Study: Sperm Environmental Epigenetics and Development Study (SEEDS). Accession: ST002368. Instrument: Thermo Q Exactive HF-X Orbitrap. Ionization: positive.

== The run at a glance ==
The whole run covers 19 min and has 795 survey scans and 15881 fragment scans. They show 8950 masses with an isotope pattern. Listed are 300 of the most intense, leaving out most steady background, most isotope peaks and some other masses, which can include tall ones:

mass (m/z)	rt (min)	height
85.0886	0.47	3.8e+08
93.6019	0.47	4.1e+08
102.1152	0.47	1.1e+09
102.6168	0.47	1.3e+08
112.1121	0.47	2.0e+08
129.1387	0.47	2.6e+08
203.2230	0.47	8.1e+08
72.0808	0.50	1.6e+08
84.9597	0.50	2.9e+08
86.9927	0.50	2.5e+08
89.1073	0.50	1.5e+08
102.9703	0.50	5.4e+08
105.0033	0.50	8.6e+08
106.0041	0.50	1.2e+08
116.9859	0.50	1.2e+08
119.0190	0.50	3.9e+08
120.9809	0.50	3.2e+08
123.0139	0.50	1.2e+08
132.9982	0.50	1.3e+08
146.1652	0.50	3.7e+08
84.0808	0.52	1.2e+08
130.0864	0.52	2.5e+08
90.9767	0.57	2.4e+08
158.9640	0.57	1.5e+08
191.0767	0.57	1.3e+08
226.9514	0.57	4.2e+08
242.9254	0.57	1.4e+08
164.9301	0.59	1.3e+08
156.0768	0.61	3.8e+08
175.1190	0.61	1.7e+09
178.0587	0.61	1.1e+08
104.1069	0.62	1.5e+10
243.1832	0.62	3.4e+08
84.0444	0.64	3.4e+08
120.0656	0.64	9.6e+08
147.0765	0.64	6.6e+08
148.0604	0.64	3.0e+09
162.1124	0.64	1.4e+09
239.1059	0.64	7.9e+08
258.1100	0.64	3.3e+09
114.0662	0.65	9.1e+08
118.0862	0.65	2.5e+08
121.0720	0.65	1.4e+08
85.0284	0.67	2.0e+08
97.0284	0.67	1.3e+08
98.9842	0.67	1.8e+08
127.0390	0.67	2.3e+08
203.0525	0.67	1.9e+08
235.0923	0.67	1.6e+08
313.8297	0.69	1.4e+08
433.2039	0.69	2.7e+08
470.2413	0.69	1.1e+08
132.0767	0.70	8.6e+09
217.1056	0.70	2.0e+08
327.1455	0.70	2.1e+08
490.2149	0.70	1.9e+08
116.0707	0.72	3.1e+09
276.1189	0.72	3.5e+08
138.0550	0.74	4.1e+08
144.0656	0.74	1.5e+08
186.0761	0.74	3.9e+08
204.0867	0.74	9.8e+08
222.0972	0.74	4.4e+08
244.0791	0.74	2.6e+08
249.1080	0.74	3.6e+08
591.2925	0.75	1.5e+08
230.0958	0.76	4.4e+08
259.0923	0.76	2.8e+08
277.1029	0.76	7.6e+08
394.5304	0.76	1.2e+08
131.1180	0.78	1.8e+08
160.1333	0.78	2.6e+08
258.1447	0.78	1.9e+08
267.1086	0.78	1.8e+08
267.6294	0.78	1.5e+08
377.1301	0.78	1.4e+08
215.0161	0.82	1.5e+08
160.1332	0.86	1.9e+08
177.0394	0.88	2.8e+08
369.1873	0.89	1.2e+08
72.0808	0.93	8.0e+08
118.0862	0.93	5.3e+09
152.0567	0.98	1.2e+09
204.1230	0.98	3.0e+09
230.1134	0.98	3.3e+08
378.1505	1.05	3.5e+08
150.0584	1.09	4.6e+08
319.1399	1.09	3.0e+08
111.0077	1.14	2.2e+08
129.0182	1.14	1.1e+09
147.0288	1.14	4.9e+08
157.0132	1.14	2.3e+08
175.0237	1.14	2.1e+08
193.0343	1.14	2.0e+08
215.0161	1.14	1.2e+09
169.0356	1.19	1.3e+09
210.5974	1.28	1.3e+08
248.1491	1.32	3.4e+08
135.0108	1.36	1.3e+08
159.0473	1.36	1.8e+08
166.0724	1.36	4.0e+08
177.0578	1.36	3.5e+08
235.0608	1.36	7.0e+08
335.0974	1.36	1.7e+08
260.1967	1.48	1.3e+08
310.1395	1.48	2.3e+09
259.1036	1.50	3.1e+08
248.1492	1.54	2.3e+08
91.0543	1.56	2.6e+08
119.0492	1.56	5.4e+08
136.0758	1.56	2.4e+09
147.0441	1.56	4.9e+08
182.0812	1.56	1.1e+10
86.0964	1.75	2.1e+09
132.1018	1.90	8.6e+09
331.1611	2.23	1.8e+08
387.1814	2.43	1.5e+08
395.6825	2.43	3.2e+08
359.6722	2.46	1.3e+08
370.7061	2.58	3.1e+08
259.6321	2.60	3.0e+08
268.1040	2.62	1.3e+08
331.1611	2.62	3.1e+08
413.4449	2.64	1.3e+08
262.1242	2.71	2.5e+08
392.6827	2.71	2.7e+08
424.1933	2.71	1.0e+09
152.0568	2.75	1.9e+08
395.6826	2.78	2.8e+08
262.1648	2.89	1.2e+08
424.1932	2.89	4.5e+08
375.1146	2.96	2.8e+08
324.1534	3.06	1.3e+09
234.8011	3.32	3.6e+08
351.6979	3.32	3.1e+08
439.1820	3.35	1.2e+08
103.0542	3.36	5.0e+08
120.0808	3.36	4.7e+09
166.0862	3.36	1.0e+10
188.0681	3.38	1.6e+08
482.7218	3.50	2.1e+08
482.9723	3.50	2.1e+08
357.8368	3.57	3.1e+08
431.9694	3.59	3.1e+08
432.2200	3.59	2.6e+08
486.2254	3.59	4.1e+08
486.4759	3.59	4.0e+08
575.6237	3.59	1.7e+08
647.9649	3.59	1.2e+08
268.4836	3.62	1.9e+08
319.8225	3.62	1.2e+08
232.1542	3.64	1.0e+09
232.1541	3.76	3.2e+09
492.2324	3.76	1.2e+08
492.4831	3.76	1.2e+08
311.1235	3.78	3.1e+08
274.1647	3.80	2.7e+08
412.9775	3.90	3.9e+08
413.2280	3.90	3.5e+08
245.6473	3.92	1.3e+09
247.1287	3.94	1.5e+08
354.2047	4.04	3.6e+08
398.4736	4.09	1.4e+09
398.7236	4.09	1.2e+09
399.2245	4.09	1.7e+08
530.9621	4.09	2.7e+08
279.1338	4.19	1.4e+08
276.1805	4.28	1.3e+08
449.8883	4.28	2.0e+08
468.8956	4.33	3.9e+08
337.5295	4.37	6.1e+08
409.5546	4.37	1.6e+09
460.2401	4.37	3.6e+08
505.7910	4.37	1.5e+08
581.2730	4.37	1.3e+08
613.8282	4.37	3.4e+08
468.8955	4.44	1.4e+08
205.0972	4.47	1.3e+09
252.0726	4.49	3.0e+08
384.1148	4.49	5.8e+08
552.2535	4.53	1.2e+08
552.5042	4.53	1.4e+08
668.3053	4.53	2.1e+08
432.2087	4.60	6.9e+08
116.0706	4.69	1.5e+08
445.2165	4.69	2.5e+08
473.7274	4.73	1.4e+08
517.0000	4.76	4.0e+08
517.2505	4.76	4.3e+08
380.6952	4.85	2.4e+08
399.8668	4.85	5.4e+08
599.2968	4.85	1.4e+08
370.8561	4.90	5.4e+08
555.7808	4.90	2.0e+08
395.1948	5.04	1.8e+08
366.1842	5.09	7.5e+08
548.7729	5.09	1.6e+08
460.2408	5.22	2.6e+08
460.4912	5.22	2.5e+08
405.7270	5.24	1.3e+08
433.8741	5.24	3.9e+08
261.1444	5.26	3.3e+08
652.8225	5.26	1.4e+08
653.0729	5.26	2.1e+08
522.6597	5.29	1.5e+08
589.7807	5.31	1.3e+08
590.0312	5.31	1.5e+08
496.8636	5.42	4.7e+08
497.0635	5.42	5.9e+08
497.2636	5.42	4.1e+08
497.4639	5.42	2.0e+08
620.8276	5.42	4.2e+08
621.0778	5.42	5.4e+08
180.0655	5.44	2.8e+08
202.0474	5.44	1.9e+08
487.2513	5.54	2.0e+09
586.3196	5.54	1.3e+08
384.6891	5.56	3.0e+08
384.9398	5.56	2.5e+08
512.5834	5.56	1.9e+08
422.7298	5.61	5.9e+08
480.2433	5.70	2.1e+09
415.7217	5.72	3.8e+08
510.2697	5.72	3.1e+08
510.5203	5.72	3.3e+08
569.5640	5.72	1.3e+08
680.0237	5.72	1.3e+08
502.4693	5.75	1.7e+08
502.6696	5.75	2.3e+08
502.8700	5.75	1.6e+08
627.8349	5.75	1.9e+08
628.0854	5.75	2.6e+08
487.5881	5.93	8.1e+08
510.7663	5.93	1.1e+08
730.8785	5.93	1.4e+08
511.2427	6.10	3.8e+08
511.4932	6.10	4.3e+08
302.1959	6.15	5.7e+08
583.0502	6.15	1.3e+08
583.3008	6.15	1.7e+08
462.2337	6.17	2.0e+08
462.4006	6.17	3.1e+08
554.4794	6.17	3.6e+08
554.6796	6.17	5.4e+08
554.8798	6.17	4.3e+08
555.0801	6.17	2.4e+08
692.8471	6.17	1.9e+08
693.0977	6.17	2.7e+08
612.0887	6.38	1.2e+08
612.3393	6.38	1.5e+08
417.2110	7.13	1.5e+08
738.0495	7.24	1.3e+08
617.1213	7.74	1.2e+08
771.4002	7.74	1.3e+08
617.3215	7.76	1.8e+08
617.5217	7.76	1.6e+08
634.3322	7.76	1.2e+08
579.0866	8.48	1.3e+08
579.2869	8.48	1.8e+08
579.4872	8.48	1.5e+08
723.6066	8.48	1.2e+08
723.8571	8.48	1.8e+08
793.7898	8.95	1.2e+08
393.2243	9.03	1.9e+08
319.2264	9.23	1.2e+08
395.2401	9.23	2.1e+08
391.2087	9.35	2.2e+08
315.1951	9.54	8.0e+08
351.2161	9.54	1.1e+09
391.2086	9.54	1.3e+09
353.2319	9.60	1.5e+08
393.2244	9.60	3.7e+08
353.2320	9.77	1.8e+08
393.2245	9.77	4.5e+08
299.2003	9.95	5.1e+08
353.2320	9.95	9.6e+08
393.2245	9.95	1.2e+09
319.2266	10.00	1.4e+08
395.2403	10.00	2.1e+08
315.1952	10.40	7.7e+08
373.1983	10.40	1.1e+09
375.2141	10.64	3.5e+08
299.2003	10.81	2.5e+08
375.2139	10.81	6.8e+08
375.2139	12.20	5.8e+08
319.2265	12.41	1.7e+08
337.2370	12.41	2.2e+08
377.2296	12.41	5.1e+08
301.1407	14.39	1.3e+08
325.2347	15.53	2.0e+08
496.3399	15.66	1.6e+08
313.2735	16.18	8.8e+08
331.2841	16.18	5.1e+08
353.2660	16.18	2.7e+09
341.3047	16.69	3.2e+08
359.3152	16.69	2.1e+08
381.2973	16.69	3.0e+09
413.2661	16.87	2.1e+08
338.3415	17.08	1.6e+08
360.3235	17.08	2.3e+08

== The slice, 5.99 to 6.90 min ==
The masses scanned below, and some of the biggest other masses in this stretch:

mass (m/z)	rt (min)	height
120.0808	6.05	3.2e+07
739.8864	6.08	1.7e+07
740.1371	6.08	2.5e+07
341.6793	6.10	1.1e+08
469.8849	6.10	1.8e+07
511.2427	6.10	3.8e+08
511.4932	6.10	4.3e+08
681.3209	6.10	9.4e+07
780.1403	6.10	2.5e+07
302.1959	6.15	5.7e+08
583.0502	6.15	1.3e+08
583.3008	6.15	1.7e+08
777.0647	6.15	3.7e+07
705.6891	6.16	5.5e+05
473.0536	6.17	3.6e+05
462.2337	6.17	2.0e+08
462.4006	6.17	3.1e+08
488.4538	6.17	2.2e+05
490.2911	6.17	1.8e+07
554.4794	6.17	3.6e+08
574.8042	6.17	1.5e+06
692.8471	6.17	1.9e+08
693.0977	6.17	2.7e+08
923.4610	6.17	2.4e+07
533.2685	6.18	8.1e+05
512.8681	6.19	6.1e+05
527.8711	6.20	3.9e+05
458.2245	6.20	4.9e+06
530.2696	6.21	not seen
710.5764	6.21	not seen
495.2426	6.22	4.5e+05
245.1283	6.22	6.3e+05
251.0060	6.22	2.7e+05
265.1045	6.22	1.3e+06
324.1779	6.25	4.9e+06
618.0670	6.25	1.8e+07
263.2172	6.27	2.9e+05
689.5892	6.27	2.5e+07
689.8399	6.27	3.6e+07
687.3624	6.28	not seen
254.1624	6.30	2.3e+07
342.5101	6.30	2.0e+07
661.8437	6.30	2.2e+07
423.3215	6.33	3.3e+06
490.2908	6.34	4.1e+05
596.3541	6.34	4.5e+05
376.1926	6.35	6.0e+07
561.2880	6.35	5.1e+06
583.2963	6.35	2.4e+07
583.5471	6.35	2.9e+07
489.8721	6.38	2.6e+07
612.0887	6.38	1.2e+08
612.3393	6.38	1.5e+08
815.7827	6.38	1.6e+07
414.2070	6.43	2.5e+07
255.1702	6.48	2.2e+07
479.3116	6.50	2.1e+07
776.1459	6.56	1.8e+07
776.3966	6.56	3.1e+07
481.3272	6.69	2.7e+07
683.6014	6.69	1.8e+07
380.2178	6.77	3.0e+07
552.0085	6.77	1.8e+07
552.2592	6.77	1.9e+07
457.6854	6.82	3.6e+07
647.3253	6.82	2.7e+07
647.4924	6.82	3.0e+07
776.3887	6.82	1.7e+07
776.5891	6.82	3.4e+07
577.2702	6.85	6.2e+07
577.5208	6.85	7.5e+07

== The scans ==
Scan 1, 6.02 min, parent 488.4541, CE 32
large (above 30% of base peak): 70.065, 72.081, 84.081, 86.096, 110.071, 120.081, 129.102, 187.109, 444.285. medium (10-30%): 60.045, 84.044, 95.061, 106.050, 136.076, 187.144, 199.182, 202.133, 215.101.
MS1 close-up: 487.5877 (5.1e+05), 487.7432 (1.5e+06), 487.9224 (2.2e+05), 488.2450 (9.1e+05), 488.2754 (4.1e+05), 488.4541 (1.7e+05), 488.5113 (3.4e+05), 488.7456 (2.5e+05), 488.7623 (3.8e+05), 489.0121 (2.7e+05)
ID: Low-mass fragments fit 136.076 C8H10NO+, 129.102 C6H13N2O+, 120.081 C8H10N+, 110.071 C5H8N3+, 106.050 C3H8NO3+, 95.061 C5H7N2+, 86.096 C5H12N+, 84.081 C5H10N+, 84.044 C4H6NO+, 72.081 C4H10N+, 70.065 C4H8N+, 60.045 C2H6NO+. The spectrum may be mixed.

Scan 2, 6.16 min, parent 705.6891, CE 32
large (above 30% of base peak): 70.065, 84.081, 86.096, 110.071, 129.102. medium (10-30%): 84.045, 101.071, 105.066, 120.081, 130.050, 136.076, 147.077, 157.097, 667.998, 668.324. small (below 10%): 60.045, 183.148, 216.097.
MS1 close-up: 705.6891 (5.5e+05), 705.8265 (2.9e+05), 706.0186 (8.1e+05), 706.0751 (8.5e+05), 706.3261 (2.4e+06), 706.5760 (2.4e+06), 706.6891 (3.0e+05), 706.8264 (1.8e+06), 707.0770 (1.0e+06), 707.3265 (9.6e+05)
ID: Low-mass fragments fit 157.097 C7H13N2O2+, 147.077 C5H11N2O3+, 136.076 C8H10NO+, 130.050 C5H8NO3+, 129.102 C6H13N2O+, 120.081 C8H10N+, 110.071 C5H8N3+, 105.066 C3H9N2O2+, 101.071 C4H9N2O+, 86.096 C5H12N+, 84.081 C5H10N+, 84.045 C4H6NO+, 70.065 C4H8N+, 60.045 C2H6NO+. The spectrum may be mixed.

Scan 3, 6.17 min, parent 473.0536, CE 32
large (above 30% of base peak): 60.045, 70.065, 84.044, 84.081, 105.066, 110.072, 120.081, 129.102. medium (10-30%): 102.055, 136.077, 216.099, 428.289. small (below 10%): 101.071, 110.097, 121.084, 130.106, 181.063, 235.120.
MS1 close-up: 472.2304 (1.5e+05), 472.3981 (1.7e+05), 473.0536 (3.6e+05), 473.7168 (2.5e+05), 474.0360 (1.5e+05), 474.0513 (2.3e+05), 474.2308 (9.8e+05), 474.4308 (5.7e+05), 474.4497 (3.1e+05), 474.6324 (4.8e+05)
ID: Low-mass fragments fit 129.102 C6H13N2O+, 120.081 C8H10N+, 110.097 C7H12N+, 110.072 C5H8N3+, 105.066 C3H9N2O2+, 102.055 C4H8NO2+, 101.071 C4H9N2O+, 84.081 C5H10N+, 84.044 C4H6NO+, 70.065 C4H8N+, 60.045 C2H6NO+. The spectrum may be mixed.

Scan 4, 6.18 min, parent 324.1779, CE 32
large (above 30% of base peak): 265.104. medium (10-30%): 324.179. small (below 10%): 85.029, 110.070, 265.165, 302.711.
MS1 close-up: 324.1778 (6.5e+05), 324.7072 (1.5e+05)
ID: Tentative composition C15H27NNaO5+.
Peak formulas, by exact mass:
324.179: precursor
265.104: C12H18NaO5+ (C3H9N lost)

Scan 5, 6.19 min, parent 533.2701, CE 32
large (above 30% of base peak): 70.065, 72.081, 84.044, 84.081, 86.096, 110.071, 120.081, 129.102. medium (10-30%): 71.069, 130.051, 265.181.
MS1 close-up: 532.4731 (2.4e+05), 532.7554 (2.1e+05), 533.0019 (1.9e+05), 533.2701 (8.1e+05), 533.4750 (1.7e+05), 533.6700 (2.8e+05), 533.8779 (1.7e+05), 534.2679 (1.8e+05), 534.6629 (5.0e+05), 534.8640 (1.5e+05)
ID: Low-mass fragments fit 129.102 C6H13N2O+, 120.081 C8H10N+, 110.071 C5H8N3+, 86.096 C5H12N+, 84.081 C5H10N+, 84.044 C4H6NO+, 72.081 C4H10N+, 70.065 C4H8N+. The spectrum may be mixed.

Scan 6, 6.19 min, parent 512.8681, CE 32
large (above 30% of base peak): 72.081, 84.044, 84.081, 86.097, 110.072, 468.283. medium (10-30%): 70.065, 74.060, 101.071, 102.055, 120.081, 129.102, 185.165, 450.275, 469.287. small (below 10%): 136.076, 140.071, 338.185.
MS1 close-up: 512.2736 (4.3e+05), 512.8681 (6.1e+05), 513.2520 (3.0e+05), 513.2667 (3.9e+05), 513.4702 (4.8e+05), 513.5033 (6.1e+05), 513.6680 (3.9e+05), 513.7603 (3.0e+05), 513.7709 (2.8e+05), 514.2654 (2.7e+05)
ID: Low-mass fragments fit 140.071 C7H10NO2+, 136.076 C8H10NO+, 129.102 C6H13N2O+, 120.081 C8H10N+, 110.072 C5H8N3+, 102.055 C4H8NO2+, 101.071 C4H9N2O+, 86.097 C5H12N+, 84.081 C5H10N+, 84.044 C4H6NO+, 74.060 C3H8NO+, 72.081 C4H10N+, 70.065 C4H8N+. The spectrum may be mixed.

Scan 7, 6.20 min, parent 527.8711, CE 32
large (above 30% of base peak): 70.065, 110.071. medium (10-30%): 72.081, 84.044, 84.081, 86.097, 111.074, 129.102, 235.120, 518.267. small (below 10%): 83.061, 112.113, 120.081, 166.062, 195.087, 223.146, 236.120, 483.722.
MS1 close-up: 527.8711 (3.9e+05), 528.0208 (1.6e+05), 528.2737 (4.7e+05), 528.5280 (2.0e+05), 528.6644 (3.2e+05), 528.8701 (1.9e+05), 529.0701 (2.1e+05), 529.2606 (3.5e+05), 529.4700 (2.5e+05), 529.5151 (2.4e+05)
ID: Low-mass fragments fit 129.102 C6H13N2O+, 120.081 C8H10N+, 110.071 C5H8N3+, 86.097 C5H12N+, 84.081 C5H10N+, 84.044 C4H6NO+, 83.061 C4H7N2+, 72.081 C4H10N+, 70.065 C4H8N+. The spectrum may be mixed.

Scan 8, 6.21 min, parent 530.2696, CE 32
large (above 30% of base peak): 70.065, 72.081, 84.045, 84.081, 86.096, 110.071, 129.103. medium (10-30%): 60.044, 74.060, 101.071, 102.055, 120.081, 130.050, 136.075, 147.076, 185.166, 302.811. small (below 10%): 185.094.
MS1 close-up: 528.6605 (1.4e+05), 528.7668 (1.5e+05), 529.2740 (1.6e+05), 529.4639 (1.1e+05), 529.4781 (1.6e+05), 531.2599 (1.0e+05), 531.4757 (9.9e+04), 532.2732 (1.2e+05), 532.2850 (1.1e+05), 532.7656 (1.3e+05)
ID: Low-mass fragments fit 130.050 C5H8NO3+, 110.071 C5H8N3+, 102.055 C4H8NO2+, 101.071 C4H9N2O+, 86.096 C5H12N+, 84.081 C5H10N+, 84.045 C4H6NO+, 74.060 C3H8NO+, 72.081 C4H10N+, 70.065 C4H8N+, 60.044 C2H6NO+.

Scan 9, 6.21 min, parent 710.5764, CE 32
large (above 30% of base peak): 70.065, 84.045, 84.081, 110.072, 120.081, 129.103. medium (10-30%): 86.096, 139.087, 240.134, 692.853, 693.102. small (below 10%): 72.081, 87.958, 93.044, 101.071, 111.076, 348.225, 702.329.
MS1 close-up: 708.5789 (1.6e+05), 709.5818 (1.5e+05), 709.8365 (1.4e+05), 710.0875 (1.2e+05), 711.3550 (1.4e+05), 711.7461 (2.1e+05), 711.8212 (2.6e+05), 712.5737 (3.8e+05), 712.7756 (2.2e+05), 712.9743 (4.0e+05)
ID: Low-mass fragments fit 129.103 C6H13N2O+, 120.081 C8H10N+, 110.072 C5H8N3+, 101.071 C4H9N2O+, 86.096 C5H12N+, 84.081 C5H10N+, 84.045 C4H6NO+, 72.081 C4H10N+, 70.065 C4H8N+.

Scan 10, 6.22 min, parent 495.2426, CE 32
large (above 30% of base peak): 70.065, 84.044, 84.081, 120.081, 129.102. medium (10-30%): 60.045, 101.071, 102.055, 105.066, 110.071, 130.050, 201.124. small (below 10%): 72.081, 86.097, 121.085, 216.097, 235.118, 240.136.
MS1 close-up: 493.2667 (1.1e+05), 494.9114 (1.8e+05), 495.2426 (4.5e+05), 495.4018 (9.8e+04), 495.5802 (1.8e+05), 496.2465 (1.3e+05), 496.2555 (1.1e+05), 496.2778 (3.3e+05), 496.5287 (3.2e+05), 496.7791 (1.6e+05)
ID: Likely formula C23H34N4O8 ([M+H]+, ion C23H35N4O8+). A better scan would help confirm this. The spectrum may be mixed.
Peak formulas, by exact mass:
235.118: C10H19O6+
201.124: C9H17N2O3+
130.050: C5H8NO3+
129.102: C6H13N2O+
120.081: C8H10N+
110.071: C5H8N3+
105.066: C3H9N2O2+
102.055: C4H8NO2+
101.071: C4H9N2O+
86.097: C5H12N+
84.081: C5H10N+
84.044: C4H6NO+
72.081: C4H10N+
70.065: C4H8N+
60.045: C2H6NO+

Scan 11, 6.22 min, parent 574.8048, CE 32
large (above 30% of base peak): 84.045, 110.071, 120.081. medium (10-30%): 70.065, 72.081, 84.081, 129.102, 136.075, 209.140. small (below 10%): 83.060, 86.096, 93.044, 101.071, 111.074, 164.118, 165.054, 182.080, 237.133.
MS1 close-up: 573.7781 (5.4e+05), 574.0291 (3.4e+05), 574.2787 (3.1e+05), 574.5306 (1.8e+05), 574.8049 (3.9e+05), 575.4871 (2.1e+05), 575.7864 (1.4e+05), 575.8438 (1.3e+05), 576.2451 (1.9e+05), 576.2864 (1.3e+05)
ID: Low-mass fragments fit 129.102 C6H13N2O+, 120.081 C8H10N+, 110.071 C5H8N3+, 101.071 C4H9N2O+, 93.044 C5H5N2+, 86.096 C5H12N+, 84.081 C5H10N+, 84.045 C4H6NO+, 83.060 C4H7N2+, 72.081 C4H10N+, 70.065 C4H8N+. The spectrum may be mixed.

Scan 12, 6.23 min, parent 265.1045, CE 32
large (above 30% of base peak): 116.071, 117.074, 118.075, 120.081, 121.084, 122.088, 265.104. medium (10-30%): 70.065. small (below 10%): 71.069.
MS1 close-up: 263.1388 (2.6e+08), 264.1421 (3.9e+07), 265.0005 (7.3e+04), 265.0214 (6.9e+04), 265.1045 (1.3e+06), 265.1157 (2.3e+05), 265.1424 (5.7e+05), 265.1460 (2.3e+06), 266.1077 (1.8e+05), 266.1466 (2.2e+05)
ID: Elutes with scan 4, which has this ion among its fragments, so it may be a piece broken off in the ion source. From this scan alone: Low-mass fragments fit 120.081 C8H10N+, 116.071 C5H10NO2+, 70.065 C4H8N+. The spectrum may be mixed.

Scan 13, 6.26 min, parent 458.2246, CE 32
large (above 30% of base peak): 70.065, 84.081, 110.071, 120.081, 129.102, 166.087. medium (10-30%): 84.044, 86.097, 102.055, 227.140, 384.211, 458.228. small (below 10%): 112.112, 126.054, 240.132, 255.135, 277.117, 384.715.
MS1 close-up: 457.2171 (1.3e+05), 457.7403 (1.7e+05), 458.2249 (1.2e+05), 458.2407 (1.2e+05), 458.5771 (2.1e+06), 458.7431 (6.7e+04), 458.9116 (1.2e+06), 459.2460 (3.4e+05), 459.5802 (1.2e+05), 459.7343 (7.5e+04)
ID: Likely formula C19H31N5O8 ([M+H]+, ion C19H32N5O8+). A better scan would help confirm this. The spectrum may be mixed.
Peak formulas, by exact mass:
458.228: precursor
255.135: C12H19N2O4+
227.140: C11H19N2O3+
166.087: C9H12NO2+
129.102: C6H13N2O+
126.054: C6H8NO2+
120.081: C8H10N+
112.112: C7H14N+
110.071: C5H8N3+
102.055: C4H8NO2+
86.097: C5H12N+
84.081: C5H10N+
84.044: C4H6NO+
70.065: C4H8N+

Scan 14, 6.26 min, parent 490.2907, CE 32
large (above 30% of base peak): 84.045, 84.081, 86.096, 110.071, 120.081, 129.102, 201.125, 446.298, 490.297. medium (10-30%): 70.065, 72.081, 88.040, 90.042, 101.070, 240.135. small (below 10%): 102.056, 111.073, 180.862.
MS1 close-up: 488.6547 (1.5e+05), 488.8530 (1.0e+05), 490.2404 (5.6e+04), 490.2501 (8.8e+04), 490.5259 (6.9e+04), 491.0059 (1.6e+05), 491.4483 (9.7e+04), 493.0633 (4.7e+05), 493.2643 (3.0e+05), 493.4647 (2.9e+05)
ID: Tentative composition C26H40N3O6+. A better scan would help confirm this.
Peak formulas, by exact mass:
490.297: precursor
240.135: C11H18N3O3+
129.102: C6H13N2O+
120.081: C8H10N+
110.071: C5H8N3+
102.056: C4H8NO2+
101.070: C4H9N2O+
88.040: C3H6NO2+
86.096: C5H12N+
84.081: C5H10N+
84.045: C4H6NO+
72.081: C4H10N+
70.065: C4H8N+

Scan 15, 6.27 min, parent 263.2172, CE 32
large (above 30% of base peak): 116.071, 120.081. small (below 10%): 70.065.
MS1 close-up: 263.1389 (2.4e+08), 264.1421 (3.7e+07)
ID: Unknown. The spectrum may be mixed.

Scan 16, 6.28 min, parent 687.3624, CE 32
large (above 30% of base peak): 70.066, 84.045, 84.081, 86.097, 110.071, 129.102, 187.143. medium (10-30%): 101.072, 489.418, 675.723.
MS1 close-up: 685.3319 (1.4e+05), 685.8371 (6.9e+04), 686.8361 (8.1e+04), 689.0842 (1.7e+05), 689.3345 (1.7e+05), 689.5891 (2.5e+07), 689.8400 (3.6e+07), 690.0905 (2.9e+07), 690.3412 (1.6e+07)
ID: Low-mass fragments fit 129.102 C6H13N2O+, 110.071 C5H8N3+, 86.097 C5H12N+, 84.081 C5H10N+, 84.045 C4H6NO+, 70.066 C4H8N+.

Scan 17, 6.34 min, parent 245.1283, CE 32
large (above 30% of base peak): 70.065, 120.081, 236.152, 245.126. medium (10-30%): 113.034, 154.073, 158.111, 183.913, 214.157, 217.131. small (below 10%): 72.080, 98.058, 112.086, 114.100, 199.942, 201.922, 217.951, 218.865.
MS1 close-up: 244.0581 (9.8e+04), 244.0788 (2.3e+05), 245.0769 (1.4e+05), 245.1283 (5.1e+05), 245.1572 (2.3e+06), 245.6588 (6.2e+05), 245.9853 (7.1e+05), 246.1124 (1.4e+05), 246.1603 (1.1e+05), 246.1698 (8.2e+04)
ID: Low-mass fragments fit 120.081 C8H10N+, 113.034 C4H5N2O2+, 70.065 C4H8N+. The spectrum may be mixed.

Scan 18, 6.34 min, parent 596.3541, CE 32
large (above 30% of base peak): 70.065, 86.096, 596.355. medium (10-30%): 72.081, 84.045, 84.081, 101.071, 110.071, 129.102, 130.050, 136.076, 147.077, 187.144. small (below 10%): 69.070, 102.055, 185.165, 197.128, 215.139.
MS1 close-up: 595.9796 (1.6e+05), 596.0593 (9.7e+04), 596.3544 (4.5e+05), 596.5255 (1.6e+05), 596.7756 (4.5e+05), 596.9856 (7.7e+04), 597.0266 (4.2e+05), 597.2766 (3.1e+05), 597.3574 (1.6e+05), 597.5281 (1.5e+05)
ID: Formula candidates: C30H50N3O9+ 0.85. If C30H50N3O9+: peaks explained: 215.139 C10H19N2O3+, 197.128 C10H17N2O2+, 187.144 C9H19N2O2+, 185.165 C10H21N2O+, 147.077 C5H11N2O3+, 136.076 C8H10NO+, 130.050 C5H8NO3+, 129.102 C6H13N2O+, 110.071 C5H8N3+, 102.055 C4H8NO2+, 101.071 C4H9N2O+, 86.096 C5H12N+, 84.081 C5H10N+, 84.045 C4H6NO+, 72.081 C4H10N+, 70.065 C4H8N+, 69.070 C5H9+. The spectrum may be mixed.

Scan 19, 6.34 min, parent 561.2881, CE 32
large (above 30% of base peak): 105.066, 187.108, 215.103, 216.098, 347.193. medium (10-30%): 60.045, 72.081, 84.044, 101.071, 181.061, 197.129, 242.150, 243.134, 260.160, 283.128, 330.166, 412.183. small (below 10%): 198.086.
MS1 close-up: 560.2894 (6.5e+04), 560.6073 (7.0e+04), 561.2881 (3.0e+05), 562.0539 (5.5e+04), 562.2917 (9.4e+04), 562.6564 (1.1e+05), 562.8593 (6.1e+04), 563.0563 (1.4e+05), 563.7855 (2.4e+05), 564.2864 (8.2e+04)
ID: Tentative composition C23H41N6O10+.
Chance of each structure for C23H40N6O10 [M+H]+:
11% CCC(C)C(NC(=O)C(CCC(N)=O)NC(=O)C(CO)NC(=O)C(NC(=O)C(N)CC(=O)O)C(C)C)C(=O)O (in silico)
89% other
Peak formulas, by exact mass:
412.183: C17H26N5O7+ (C6H15NO3 lost)
347.193: C14H27N4O6+
330.166: C14H24N3O6+
283.128: C13H19N2O5+
260.160: C11H22N3O4+
243.134: C11H19N2O4+
242.150: C11H20N3O3+
216.098: C8H14N3O4+
215.103: C9H15N2O4+
197.129: C10H17N2O2+
187.108: C8H15N2O3+
181.061: C8H9N2O3+
105.066: C3H9N2O2+
101.071: C4H9N2O+
84.044: C4H6NO+
72.081: C4H10N+
60.045: C2H6NO+

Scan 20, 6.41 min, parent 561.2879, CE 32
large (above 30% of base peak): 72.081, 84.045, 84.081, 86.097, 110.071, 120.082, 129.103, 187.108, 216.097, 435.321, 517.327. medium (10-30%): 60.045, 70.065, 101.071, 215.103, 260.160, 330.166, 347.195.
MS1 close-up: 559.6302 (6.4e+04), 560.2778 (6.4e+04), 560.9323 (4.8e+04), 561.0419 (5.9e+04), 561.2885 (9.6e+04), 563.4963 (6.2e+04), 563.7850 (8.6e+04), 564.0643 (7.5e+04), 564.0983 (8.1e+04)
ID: Low-mass fragments fit 110.071 C5H8N3+, 101.071 C4H9N2O+, 86.097 C5H12N+, 84.081 C5H10N+, 84.045 C4H6NO+, 72.081 C4H10N+, 70.065 C4H8N+, 60.045 C2H6NO+. The spectrum may be mixed.

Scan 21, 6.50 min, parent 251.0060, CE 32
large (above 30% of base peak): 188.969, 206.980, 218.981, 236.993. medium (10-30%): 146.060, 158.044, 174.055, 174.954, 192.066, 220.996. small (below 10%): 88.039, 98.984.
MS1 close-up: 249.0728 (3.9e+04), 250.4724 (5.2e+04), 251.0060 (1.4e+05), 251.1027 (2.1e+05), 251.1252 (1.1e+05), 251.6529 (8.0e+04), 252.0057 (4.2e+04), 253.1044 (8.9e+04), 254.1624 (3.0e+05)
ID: Reads as inorganic or metal-containing ion. The spectrum may be mixed.

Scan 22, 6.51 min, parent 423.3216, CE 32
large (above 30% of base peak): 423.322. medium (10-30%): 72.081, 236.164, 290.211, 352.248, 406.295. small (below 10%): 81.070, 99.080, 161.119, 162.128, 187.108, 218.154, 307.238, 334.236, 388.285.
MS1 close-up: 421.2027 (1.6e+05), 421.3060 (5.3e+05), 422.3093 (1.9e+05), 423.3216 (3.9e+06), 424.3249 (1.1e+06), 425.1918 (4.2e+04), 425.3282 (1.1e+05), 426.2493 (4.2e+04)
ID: Composition C24H43N2O4+; not identified further.
Peak formulas, by exact mass:
423.322: precursor
406.295: C24H40NO4+ (NH3 lost)
352.248: C20H34NO4+ (C4H9N lost)
307.238: C18H31N2O2+ (C6H12O2 lost)
290.211: C18H28NO2+ (C6H15NO2 lost)
236.164: C14H22NO2+ (C10H21NO2 lost)
218.154: C14H20NO+
187.108: C8H15N2O3+
162.128: C11H16N+
161.119: C11H15N+•
99.080: C6H11O+
81.070: C6H9+
72.081: C4H10N+

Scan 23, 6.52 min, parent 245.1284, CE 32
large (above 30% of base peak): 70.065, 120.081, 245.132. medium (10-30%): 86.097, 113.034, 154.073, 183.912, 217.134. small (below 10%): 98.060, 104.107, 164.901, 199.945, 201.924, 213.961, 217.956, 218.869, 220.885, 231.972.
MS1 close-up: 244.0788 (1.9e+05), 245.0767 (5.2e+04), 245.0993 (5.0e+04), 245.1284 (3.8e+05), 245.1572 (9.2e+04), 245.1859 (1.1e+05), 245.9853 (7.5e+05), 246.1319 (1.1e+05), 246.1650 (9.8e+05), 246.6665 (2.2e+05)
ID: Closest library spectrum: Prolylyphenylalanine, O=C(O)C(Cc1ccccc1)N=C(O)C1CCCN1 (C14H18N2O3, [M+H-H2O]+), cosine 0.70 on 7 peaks; too weak to name it. Formula candidates: C14H17N2O2+ 0.91. If C14H17N2O2+: fragment formulas: 217.134 C13H17N2O+, 120.081 C8H10N+, 113.034 C4H5N2O2+, 98.060 C5H8NO+, 86.097 C5H12N+, 70.065 C4H8N+. Precursor loses CO to 217.134.

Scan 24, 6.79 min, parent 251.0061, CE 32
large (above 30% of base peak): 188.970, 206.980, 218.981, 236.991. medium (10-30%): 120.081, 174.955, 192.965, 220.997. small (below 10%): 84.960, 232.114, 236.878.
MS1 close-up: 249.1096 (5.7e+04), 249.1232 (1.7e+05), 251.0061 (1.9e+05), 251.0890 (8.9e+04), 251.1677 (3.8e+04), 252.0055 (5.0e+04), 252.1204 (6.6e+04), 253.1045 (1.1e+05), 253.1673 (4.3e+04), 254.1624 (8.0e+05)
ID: Reads as inorganic or metal-containing ion.

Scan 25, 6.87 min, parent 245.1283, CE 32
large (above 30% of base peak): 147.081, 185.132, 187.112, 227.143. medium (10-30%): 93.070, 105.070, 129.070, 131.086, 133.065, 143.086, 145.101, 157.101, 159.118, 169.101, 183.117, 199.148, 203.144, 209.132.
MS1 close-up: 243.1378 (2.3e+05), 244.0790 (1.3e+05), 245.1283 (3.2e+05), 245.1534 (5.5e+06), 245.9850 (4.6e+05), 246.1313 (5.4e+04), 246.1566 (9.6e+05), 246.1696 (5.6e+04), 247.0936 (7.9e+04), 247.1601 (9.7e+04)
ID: Likely formula C14H16N2O2 ([M+H]+, ion C14H17N2O2+). The spectrum may be mixed.
Chance of each structure for C14H16N2O2 [M+H]+:
12% cyclo(L-Phe-D-Pro), O=C1NC(Cc2ccccc2)C(=O)N2CCCC12
88% other
Peak formulas, by exact mass:
187.112: C13H15O+ (CH2N2O lost)
169.101: C13H13+ (CH4N2O2 lost)
159.118: C12H15+ (C2H2N2O2 lost)
157.101: C12H13+ (C2H4N2O2 lost)
147.081: C10H11O+ (C4H6N2O lost)
145.101: C11H13+ (C3H4N2O2 lost)
143.086: C11H11+ (C3H6N2O2 lost)
133.065: C9H9O+ (C5H8N2O lost)
131.086: C10H11+ (C4H6N2O2 lost)
129.070: C10H9+ (C4H8N2O2 lost)
105.070: C8H9+ (C6H8N2O2 lost)
93.070: C7H9+ (C7H8N2O2 lost)

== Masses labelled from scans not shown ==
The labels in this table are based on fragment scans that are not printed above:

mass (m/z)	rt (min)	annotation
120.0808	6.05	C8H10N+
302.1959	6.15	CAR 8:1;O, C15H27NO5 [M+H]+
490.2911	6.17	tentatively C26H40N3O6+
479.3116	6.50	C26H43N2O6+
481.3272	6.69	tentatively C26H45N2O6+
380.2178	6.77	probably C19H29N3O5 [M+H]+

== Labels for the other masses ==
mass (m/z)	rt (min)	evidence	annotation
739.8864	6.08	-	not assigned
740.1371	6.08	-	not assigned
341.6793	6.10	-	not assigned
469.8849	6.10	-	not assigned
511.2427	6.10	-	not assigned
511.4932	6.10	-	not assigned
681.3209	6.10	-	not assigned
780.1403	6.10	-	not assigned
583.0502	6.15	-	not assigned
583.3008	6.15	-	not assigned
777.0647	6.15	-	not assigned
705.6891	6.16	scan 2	not assigned
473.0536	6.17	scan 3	not assigned
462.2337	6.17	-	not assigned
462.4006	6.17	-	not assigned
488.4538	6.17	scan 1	not assigned
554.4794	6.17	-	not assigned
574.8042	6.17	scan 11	not assigned
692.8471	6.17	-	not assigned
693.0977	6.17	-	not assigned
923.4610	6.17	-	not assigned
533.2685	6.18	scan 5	not assigned
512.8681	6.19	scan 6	not assigned
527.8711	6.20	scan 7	not assigned
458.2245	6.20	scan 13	probably C19H31N5O8 [M+H]+ (the spectrum may be mixed)
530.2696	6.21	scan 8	not assigned
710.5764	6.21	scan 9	not assigned
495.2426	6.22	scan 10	probably C23H34N4O8 [M+H]+ (the spectrum may be mixed)
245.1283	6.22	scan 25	probably C14H16N2O2 [M+H]+ (the spectrum may be mixed)
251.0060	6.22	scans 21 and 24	probably an inorganic or metal-containing ion
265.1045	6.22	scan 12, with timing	probably an in-source fragment of the molecule that gives 324.1779 (tentatively C15H27NNaO5+)
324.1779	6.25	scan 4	tentatively C15H27NNaO5+
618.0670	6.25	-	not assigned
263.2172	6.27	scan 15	not assigned
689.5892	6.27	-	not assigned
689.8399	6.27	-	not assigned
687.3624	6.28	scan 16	not assigned
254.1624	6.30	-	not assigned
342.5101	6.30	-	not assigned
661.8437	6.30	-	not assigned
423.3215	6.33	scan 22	C24H43N2O4+
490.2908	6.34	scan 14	tentatively C26H40N3O6+
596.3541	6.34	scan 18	not assigned
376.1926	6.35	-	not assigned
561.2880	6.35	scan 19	tentatively C23H41N6O10+
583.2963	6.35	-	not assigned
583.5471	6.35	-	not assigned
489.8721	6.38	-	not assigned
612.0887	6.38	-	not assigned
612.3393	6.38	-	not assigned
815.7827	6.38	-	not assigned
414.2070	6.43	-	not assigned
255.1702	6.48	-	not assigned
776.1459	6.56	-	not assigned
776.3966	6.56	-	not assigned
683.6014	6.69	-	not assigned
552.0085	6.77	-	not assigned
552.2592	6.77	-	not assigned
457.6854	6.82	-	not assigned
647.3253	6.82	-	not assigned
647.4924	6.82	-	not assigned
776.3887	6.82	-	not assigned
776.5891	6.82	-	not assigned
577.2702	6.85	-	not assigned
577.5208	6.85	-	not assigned